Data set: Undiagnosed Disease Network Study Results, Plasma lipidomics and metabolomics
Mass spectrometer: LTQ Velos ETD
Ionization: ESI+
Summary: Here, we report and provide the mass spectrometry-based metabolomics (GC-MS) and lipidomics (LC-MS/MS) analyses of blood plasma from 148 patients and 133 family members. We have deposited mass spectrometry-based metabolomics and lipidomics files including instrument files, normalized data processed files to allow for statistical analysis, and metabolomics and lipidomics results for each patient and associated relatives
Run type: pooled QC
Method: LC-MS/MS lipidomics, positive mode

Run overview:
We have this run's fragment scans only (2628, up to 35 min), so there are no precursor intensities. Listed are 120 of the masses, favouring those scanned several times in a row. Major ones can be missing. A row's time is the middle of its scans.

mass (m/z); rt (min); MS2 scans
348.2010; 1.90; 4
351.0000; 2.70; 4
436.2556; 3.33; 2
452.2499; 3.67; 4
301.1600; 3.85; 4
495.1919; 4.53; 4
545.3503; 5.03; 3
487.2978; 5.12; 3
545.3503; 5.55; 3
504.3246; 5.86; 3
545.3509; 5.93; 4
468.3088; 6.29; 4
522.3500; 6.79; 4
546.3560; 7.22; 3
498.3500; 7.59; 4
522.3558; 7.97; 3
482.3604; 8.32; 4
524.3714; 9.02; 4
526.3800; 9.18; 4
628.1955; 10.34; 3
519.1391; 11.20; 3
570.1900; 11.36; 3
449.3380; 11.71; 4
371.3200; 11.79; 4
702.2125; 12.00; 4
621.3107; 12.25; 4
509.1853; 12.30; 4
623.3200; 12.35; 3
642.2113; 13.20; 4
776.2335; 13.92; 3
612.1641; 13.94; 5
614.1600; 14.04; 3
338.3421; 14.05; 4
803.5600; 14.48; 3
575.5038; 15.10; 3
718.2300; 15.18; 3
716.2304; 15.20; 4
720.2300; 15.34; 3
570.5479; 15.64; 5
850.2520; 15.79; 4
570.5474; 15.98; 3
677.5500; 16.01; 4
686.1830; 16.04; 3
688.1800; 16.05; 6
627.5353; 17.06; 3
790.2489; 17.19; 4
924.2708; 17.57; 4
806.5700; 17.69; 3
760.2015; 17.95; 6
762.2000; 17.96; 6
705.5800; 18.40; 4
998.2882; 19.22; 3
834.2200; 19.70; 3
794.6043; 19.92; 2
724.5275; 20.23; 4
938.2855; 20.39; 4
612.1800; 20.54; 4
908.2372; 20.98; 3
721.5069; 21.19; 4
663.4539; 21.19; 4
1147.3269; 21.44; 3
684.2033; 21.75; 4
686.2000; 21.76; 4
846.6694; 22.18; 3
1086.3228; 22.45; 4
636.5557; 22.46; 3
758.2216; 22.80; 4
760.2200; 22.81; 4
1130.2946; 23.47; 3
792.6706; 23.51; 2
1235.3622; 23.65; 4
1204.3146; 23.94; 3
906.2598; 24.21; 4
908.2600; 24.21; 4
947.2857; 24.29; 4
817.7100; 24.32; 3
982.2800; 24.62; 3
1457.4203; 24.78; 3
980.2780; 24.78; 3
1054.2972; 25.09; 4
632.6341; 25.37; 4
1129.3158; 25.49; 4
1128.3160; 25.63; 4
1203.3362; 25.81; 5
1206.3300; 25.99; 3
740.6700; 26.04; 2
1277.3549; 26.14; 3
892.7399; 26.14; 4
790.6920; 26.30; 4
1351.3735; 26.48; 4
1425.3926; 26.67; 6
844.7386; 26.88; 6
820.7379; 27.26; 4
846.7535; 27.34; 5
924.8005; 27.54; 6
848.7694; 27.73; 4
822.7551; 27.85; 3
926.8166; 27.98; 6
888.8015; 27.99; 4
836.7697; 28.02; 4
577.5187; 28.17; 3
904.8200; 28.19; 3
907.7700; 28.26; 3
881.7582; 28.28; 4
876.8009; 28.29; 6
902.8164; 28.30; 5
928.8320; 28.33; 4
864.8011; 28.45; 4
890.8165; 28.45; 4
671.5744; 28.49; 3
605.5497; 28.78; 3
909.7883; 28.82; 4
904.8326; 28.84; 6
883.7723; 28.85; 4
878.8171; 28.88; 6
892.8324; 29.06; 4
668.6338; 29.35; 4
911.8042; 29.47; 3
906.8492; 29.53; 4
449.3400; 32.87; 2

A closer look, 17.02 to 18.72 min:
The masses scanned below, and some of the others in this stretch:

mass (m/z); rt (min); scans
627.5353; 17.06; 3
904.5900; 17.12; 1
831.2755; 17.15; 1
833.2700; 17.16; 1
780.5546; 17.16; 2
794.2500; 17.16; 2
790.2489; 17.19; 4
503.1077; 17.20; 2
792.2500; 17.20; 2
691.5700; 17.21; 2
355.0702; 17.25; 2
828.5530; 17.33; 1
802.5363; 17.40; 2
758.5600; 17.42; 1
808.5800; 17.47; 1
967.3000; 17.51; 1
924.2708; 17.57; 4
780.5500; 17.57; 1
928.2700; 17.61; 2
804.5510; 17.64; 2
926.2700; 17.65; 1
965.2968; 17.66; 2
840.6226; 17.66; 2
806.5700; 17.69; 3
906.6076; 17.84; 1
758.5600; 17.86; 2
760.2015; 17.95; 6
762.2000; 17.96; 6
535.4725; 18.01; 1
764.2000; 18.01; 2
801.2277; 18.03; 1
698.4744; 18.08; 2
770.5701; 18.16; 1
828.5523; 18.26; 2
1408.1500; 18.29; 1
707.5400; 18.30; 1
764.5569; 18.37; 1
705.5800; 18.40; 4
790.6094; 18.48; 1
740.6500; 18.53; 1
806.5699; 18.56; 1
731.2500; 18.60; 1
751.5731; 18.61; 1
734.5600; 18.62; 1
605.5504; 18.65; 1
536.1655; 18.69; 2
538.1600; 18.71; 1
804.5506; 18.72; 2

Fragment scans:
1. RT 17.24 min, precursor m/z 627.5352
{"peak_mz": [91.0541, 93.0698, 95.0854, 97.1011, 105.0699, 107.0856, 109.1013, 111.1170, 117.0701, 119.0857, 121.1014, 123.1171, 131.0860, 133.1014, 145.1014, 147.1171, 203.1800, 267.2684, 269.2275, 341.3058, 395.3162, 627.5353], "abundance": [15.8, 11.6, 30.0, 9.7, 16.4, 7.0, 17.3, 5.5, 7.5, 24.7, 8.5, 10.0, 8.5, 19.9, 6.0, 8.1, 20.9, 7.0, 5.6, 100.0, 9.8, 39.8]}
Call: Best ion formula, uncertain: C41H71O4+.
Peak formulas, by exact mass:
- m/z 91.0541 C7H7+
- m/z 93.0698 C7H9+
- m/z 95.0854 C7H11+
- m/z 97.1011 C7H13+
- m/z 105.0699 C8H9+
- m/z 107.0856 C8H11+
- m/z 109.1013 C8H13+
- m/z 111.1170 C8H15+
- m/z 117.0701 C9H9+
- m/z 119.0857 C9H11+
- m/z 121.1014 C9H13+
- m/z 123.1171 C9H15+
- m/z 131.0860 C10H11+
- m/z 133.1014 C10H13+
- m/z 145.1014 C11H13+
- m/z 147.1171 C11H15+
- m/z 203.1800 C15H23+
- m/z 267.2684 C18H35O+
- m/z 269.2275 C20H29+
- m/z 341.3058 C21H41O3+
- m/z 395.3162 C24H43O4+
- m/z 627.5353 C41H71O4+ precursor

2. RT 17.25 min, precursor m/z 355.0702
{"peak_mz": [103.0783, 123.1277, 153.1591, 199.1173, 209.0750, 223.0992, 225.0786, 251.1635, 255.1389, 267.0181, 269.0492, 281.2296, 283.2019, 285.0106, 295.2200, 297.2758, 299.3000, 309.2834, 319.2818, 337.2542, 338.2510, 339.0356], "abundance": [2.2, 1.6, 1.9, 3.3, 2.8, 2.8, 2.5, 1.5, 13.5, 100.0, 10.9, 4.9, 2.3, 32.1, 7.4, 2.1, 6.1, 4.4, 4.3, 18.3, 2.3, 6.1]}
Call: Reads as siloxane background ion. A better scan would help confirm this.

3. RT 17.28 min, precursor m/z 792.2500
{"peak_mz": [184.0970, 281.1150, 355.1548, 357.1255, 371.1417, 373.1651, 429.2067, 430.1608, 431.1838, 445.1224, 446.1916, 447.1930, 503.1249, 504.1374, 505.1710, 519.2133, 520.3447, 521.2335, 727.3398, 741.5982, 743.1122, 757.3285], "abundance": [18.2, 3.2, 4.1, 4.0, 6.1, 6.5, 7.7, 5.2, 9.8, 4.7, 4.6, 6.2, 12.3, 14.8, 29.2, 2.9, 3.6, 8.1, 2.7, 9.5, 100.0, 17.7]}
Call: Reads as siloxane background ion. A better scan would help confirm this.

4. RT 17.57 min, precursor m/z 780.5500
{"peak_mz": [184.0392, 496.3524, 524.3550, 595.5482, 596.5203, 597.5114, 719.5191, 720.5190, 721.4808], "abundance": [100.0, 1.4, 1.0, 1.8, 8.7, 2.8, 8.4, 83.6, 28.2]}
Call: C44H79NO8P+; most likely C44H78NO8P as [M+H]+. No structure assigned.
Peak formulas, by exact mass:
- m/z 184.0392 C11H6NO2+
- m/z 721.4808 C41H70O8P+ loss of C3H9N

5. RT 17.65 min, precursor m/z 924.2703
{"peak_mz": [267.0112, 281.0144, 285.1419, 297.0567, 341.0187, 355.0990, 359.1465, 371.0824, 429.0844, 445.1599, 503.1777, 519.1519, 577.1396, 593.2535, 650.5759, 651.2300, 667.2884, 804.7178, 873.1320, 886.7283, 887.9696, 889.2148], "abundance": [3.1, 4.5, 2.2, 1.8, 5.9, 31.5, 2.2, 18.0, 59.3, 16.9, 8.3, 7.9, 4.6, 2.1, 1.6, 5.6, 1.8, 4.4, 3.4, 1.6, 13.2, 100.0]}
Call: Reads as siloxane background ion. A better scan would help confirm this.

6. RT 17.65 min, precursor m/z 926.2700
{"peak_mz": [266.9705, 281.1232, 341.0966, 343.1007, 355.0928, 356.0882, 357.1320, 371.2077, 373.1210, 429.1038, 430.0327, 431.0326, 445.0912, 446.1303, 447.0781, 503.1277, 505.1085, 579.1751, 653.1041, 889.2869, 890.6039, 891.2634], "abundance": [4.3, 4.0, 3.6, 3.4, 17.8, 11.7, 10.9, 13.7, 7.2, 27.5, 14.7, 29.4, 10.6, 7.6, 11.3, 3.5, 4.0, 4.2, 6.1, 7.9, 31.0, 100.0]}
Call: Reads as siloxane background ion. A better scan would help confirm this.

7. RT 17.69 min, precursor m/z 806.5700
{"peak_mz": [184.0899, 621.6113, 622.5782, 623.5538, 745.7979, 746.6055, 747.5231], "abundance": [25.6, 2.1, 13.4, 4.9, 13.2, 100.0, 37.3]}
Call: Best ion formula, uncertain: C46H81NO8P+. Much of the strong signal is not assigned to this ion.

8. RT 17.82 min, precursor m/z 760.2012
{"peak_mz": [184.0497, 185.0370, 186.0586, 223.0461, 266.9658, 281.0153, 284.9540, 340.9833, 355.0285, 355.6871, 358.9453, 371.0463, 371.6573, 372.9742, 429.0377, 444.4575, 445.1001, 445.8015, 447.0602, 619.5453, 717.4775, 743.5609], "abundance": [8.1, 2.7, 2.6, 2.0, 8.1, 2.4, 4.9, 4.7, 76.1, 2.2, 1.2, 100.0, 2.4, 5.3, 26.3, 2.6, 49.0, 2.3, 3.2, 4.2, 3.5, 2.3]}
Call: Reads as siloxane background ion. A better scan would help confirm this.

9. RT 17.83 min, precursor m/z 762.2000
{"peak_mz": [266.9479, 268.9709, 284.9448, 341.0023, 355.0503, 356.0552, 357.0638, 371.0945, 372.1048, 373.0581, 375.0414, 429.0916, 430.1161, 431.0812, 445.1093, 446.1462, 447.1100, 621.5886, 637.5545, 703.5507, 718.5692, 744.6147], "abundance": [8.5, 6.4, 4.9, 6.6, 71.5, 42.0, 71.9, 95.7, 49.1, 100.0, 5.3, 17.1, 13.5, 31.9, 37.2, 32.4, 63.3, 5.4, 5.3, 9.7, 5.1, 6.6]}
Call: Reads as siloxane background ion. A better scan would help confirm this.

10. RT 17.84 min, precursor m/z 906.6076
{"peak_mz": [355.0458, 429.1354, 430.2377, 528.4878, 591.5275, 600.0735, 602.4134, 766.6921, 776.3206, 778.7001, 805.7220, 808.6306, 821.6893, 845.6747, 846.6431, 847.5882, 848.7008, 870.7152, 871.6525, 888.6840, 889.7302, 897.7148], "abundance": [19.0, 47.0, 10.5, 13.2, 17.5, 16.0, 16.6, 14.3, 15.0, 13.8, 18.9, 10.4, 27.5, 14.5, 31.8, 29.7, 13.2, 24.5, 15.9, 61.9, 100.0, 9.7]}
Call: Best ion formula, uncertain: C47H89NO13P+. This ion alone may not settle the call. Much of the strong signal is not assigned to this ion.

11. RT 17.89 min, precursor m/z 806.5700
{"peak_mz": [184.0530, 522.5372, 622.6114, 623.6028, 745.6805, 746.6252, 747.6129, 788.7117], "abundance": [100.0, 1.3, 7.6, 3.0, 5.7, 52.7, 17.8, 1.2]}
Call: C46H81NO8P+; most likely C46H80NO8P as [M+H]+. No structure assigned. Class: Glycerophospholipids.

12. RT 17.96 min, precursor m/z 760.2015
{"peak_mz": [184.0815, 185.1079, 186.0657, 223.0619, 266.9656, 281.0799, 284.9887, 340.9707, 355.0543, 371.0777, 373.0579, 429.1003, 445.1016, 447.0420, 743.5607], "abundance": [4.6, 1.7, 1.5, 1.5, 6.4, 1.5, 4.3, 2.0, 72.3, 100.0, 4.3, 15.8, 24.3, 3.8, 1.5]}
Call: Reads as siloxane background ion. A better scan would help confirm this.

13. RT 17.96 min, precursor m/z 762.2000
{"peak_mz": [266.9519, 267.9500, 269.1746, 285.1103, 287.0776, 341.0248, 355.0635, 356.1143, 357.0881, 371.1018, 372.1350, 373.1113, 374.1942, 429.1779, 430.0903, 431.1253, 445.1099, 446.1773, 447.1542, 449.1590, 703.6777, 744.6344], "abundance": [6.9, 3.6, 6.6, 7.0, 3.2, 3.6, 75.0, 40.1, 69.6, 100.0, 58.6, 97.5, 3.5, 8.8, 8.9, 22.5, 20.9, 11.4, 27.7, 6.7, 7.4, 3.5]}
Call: Reads as siloxane background ion. A better scan would help confirm this.

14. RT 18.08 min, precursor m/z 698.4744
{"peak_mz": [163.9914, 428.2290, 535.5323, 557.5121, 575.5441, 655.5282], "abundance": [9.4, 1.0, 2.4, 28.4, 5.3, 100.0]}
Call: The ion is C36H70NNaO8P+. A better scan would help confirm this. Much of the strong signal is not assigned to this ion.

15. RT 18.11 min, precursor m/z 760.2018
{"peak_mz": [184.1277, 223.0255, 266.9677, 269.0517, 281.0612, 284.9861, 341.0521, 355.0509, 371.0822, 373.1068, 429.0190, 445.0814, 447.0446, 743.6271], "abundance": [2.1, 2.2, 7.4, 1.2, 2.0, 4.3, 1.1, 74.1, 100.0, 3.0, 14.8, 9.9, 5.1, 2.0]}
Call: Reads as siloxane background ion. A better scan would help confirm this.

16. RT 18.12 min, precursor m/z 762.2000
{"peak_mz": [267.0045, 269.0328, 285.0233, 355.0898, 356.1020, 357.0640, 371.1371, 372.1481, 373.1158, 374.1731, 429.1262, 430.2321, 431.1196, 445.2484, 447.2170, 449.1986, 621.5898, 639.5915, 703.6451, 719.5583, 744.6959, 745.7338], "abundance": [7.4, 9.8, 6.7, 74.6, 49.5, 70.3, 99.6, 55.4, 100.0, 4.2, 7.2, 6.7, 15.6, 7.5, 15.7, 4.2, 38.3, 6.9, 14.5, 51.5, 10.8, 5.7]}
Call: Reads as siloxane background ion. A better scan would help confirm this.

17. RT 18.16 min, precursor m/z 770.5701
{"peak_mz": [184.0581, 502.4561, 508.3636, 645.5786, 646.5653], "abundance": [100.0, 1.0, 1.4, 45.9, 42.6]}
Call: Best ion formula, uncertain: C43H81NO8P+.

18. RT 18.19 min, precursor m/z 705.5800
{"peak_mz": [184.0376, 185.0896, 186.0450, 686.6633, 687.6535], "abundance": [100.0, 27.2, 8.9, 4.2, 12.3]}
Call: Best ion formula, uncertain: C40H82O7P+. A better scan would help confirm this.

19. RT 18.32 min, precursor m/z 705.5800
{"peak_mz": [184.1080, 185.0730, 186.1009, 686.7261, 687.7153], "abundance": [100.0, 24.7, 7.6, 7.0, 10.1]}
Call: Best ion formula, uncertain: C40H82O7P+. A better scan would help confirm this.

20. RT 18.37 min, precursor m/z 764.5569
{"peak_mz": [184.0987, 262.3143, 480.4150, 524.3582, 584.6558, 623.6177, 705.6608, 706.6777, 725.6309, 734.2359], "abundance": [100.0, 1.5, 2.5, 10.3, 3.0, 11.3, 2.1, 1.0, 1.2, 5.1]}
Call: Best ion formula, uncertain: C44H79NO7P+. A better scan would help confirm this. Much of the strong signal is not assigned to this ion.

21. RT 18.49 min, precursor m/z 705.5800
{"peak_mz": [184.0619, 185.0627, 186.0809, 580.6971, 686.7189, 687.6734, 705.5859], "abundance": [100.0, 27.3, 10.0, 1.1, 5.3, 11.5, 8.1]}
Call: Best ion formula, uncertain: C40H82O7P+. A better scan would help confirm this. Much of the strong signal is not assigned to this ion.

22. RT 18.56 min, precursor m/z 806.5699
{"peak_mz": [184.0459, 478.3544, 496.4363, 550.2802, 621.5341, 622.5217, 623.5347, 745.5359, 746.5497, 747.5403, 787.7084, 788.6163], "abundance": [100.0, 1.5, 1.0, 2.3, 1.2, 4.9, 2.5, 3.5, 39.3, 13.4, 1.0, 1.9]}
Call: Best ion formula, uncertain: C46H81NO8P+. A better scan would help confirm this.

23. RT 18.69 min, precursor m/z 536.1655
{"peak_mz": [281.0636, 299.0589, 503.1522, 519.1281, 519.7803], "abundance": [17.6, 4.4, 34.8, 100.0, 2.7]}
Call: Reads as siloxane background ion. A better scan would help confirm this.

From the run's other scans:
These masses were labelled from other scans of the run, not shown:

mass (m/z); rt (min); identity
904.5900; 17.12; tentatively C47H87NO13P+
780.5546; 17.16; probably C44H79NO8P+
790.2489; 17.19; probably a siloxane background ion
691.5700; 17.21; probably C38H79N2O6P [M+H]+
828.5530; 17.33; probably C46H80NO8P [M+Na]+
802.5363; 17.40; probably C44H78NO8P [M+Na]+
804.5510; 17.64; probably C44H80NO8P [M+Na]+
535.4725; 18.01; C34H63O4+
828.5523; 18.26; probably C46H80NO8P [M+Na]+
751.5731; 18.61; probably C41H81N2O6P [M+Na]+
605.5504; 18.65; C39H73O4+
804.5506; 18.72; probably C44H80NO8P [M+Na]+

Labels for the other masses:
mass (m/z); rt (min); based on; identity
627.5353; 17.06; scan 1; tentatively C41H71O4+
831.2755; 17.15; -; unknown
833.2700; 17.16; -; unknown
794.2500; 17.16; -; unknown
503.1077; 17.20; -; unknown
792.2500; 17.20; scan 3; probably a siloxane background ion
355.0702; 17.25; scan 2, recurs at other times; probably a siloxane background ion (perhaps background, or a peak's tail)
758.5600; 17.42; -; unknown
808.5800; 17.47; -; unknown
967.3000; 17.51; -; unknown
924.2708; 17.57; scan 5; probably a siloxane background ion
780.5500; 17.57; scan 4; probably C44H78NO8P [M+H]+
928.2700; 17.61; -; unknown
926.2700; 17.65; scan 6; probably a siloxane background ion
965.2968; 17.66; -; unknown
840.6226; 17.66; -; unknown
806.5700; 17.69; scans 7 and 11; probably C46H80NO8P [M+H]+
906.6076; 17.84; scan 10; tentatively C47H89NO13P+ (the spectrum may be mixed)
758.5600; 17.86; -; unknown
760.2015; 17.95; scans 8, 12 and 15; probably a siloxane background ion
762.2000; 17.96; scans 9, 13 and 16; probably a siloxane background ion
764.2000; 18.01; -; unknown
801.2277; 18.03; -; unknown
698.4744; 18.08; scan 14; probably C36H70NNaO8P+ (the spectrum may be mixed)
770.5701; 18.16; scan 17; tentatively C43H81NO8P+
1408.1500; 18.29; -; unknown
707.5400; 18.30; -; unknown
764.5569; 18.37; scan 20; tentatively C44H79NO7P+ (the spectrum may be mixed)
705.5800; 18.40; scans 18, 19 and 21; tentatively C40H82O7P+
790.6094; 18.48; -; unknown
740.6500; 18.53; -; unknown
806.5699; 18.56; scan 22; tentatively C46H81NO8P+
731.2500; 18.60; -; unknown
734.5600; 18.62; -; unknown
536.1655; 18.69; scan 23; probably a siloxane background ion
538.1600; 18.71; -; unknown